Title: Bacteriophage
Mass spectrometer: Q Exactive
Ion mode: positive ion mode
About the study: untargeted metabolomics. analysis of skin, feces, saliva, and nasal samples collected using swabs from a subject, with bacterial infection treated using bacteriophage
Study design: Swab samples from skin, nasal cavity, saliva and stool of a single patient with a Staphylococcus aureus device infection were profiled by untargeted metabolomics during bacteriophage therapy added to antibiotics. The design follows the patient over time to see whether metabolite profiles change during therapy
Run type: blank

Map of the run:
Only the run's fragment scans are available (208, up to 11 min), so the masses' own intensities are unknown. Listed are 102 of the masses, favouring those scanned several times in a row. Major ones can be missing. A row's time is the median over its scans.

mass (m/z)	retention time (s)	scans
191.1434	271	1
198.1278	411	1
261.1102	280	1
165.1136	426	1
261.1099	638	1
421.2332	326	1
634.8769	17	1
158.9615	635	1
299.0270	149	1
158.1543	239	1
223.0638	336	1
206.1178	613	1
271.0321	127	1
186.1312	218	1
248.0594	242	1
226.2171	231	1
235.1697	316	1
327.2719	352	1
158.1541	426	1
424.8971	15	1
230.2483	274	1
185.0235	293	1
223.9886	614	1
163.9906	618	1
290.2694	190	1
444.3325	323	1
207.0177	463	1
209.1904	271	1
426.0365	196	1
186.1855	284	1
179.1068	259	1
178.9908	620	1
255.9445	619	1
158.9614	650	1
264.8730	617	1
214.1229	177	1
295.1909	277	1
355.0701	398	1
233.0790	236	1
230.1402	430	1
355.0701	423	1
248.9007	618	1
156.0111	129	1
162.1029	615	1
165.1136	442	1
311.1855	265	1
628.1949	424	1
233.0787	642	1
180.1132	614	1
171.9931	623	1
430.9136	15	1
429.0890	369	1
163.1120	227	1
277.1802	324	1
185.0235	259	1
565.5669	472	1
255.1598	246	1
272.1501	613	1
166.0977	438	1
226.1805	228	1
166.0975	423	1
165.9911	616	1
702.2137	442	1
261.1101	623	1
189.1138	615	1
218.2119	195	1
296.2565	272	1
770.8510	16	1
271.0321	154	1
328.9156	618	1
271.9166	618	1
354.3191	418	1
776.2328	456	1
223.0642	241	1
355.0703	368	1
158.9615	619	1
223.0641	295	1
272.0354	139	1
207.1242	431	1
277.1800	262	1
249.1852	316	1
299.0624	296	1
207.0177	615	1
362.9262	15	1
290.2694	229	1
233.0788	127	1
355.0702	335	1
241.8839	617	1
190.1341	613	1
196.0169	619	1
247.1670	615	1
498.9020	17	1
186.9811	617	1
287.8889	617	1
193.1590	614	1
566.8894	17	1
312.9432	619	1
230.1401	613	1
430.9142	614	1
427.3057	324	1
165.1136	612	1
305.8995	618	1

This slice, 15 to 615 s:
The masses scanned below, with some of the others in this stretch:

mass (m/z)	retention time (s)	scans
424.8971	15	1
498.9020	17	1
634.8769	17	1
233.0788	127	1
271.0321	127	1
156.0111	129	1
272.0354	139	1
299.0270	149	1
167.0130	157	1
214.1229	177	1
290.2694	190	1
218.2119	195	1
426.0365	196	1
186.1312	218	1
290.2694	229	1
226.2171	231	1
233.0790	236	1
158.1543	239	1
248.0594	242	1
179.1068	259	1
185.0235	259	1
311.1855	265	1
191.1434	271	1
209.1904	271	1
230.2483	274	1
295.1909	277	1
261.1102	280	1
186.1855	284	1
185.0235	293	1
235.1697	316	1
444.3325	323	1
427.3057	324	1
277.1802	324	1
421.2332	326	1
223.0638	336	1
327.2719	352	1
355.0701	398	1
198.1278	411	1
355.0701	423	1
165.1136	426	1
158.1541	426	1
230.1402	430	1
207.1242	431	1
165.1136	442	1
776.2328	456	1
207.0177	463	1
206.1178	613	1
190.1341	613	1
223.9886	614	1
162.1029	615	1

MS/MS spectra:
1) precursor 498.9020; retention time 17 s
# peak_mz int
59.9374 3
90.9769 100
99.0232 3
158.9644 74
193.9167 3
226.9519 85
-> Likely salt cluster ion.

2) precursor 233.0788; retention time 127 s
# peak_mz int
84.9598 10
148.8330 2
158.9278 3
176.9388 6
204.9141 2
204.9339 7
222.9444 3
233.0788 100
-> Likely inorganic or metal-containing ion.

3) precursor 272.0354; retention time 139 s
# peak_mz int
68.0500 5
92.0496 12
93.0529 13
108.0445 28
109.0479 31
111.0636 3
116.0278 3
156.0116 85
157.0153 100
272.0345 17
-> Ion formula probably C12H11NNaO3S+.
Possible structures for C12H11NO3S [M+Na]+ (probability):
phenyl 4-aminobenzenesulfonate, Nc1ccc(S(=O)(=O)Oc2ccccc2)cc1: 42%
something else: 58%

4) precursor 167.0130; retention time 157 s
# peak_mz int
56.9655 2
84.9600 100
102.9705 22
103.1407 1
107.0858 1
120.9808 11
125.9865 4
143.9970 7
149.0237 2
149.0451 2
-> Likely inorganic or metal-containing ion.

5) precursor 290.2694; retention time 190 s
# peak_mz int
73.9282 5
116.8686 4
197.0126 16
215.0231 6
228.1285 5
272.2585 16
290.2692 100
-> Neutral losses: H2O to 272.2585. The ion is C16H36NO3+. This scan alone may not settle the call.

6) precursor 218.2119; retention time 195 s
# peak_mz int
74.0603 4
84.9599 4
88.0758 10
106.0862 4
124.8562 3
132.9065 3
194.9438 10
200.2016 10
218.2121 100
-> Neutral losses: H2O to 200.2016. The ion is C12H28NO2+.

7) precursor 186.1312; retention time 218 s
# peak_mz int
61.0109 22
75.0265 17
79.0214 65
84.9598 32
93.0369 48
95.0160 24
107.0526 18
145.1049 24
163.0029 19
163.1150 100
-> No confident formula. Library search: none.

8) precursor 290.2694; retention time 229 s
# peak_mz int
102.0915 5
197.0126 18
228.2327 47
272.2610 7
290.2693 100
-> Ion C16H36NO3+, likely [M+H]+ of C16H35NO3; structure open.
Possible structures (probability):
decyl-tris(2-hydroxyethyl)azanium, CCCCCCCCCC[N+](CCO)(CCO)CCO as [M]+: 7%
2-[decyl-[2-(2-hydroxyethoxy)ethyl]amino]ethanol, CCCCCCCCCCN(CCO)CCOCCO as [M+H]+: 5%
dodecyl-hydroxy-bis(2-hydroxyethyl)azanium, CCCCCCCCCCCC[N+](O)(CCO)CCO as [M]+: 3%
something else: 85%

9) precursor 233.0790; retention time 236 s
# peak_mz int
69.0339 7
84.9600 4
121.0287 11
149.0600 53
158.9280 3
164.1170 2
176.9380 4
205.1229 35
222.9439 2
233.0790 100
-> Ion C11H14NaO4+, likely [M+Na]+ of C11H14O4; structure open.
Possible structures for C11H14O4 [M+Na]+ (probability):
2-hydroxyethyl 4-ethoxybenzoate, CCOc1ccc(C(=O)OCCO)cc1 (in silico): 11%
something else: 89%

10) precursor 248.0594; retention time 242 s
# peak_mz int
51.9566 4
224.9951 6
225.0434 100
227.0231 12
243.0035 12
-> Likely siloxane background ion.

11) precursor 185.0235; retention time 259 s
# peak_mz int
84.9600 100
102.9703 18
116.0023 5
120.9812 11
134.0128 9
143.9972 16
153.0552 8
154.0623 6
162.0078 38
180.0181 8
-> Probably not a sample metabolite as such: calcium adduct ion, CaC5H9N2O3+.

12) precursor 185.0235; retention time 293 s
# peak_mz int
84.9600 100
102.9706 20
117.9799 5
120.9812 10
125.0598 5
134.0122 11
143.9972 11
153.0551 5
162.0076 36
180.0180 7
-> Probably not a sample metabolite as such: calcium adduct ion, CaC5H9N2O3+.

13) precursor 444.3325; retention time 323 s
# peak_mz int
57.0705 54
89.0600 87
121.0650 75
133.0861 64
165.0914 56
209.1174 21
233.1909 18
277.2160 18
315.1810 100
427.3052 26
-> Neutral losses: NH3 to 427.3052. Likely CC(C)(C)CC(C)(C)c1ccc(OCCOCCOCCOCCOCCO)cc1 (C24H42O6, [M+NH4]+).
Possible structures for C24H42O6 [M+NH4]+ (probability):
CC(C)(C)CC(C)(C)c1ccc(OCCOCCOCCOCCOCCO)cc1: 77%
something else: 23%

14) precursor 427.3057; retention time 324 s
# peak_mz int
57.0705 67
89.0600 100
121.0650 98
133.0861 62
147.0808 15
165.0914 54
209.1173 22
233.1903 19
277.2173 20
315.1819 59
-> Comes out with scan 13, and the two masses fit one molecule, C24H42O6, as [M+NH4]+ there and [M+H]+ here. [M+H]+ of C24H42O6; best candidate, uncertain: CC(C)(C)CC(C)(C)c1ccc(OCCOCCOCCOCCOCCO)cc1. Class: Benzene and substituted derivatives.
Possible structures for C24H42O6 [M+H]+ (probability):
CC(C)(C)CC(C)(C)c1ccc(OCCOCCOCCOCCOCCO)cc1: 70%
something else: 30%

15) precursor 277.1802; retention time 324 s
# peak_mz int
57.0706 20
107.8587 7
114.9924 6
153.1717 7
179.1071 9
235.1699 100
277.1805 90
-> Neutral losses: C2H2O to 235.1699. Tentatively (2,6-ditert-butyl-4-formylphenyl) acetate, CC(=O)Oc1c(C(C)(C)C)cc(C=O)cc1C(C)(C)C or a related isomer (C17H24O3, [M+H]+).
Possible structures for C17H24O3 [M+H]+ (probability):
(2,6-ditert-butyl-4-formylphenyl) acetate, CC(=O)Oc1c(C(C)(C)C)cc(C=O)cc1C(C)(C)C: 21%
(2,4-ditert-butyl-6-formylphenyl) acetate, CC(=O)Oc1c(C=O)cc(C(C)(C)C)cc1C(C)(C)C: 5%
(3,6-ditert-butyl-2-formylphenyl) acetate, CC(=O)Oc1c(C(C)(C)C)ccc(C(C)(C)C)c1C=O: 3%
CC(=O)OC=C1C=C(C(C)(C)C)C(=O)C(C(C)(C)C)=C1: 3%
something else: 68%

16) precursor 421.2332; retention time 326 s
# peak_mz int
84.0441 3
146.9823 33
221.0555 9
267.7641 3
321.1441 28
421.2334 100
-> [M+Na]+ of C18H39O7P; best candidate, uncertain: Tri(butoxyethyl)phosphate, CCCCOCCOP(=O)(OCCOCCCC)OCCOCCCC. Class: Organic phosphoric acids and derivatives.
Possible structures for C18H39O7P [M+Na]+ (probability):
Tri(butoxyethyl)phosphate, CCCCOCCOP(=O)(OCCOCCCC)OCCOCCCC: 65%
something else: 35%

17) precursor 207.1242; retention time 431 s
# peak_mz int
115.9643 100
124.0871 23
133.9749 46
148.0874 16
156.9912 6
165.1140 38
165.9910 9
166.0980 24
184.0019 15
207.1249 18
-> Neutral losses: C2H2O to 165.1140. Ion formula probably C10H15N4O+. This ion alone may not settle the call. Some main peaks are unassigned, so the spectrum may be mixed.

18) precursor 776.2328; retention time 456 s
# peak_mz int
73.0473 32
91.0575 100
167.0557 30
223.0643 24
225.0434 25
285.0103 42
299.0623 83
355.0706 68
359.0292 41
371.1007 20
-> Likely siloxane background ion.

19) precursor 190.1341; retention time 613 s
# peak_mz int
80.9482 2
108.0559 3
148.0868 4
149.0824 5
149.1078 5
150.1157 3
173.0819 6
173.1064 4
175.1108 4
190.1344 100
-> Neutral losses: C3H6 to 148.0868. Ion formula probably C11H16N3+.

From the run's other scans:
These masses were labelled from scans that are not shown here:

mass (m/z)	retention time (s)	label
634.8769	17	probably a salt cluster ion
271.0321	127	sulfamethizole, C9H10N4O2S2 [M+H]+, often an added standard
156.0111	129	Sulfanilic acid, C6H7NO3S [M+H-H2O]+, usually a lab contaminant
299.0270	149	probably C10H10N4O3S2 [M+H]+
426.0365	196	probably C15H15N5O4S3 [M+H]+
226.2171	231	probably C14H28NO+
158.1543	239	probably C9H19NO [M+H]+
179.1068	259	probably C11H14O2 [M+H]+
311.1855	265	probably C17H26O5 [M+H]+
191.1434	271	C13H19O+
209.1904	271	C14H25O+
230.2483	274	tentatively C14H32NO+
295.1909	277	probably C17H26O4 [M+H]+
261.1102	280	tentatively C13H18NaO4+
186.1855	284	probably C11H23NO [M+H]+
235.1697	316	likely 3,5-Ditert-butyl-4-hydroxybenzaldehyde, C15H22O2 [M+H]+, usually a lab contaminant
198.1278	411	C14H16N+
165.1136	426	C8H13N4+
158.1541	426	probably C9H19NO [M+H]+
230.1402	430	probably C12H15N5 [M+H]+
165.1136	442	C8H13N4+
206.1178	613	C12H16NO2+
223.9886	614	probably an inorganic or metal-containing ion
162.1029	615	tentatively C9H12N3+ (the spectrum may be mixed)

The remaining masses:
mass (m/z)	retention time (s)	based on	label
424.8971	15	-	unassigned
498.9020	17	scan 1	probably a salt cluster ion
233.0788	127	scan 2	probably an inorganic or metal-containing ion
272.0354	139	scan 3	tentatively C12H11NNaO3S+
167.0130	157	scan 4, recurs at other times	probably an inorganic or metal-containing ion (perhaps background, or a peak's tail)
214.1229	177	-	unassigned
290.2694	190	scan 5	probably C16H36NO3+
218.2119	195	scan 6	C12H28NO2+
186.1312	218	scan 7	unassigned
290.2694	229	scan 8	probably C16H35NO3 [M+H]+
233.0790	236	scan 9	probably C11H14O4 [M+Na]+
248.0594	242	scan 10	probably a siloxane background ion
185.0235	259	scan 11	probably a calcium adduct ion
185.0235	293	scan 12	probably a calcium adduct ion
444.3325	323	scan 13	likely CC(C)(C)CC(C)(C)c1ccc(OCCOCCOCCOCCOCCO)cc1, C24H42O6 [M+NH4]+, usually a lab contaminant
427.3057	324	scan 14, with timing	probably [M+H]+ of the molecule that gives 444.3325 (likely CC(C)(C)CC(C)(C)c1ccc(OCCOCCOCCOCCOCCO)cc1), usually a lab contaminant
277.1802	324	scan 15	tentatively (2,6-ditert-butyl-4-formylphenyl) acetate or an isomer, C17H24O3 [M+H]+, usually a lab contaminant
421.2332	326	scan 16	tentatively Tri(butoxyethyl)phosphate, C18H39O7P [M+Na]+, usually a lab contaminant
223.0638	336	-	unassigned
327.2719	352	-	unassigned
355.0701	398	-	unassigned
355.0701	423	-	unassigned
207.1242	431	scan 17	tentatively C10H15N4O+ (the spectrum may be mixed)
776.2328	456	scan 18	probably a siloxane background ion
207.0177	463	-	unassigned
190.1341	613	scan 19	tentatively C11H16N3+

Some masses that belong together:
- At 323 s, 2 masses probably come from one molecule, likely CC(C)(C)CC(C)(C)c1ccc(OCCOCCOCCOCCOCCO)cc1 (C24H42O6), usually a lab contaminant: 444.3325 [M+NH4]+ and 427.3057 [M+H]+.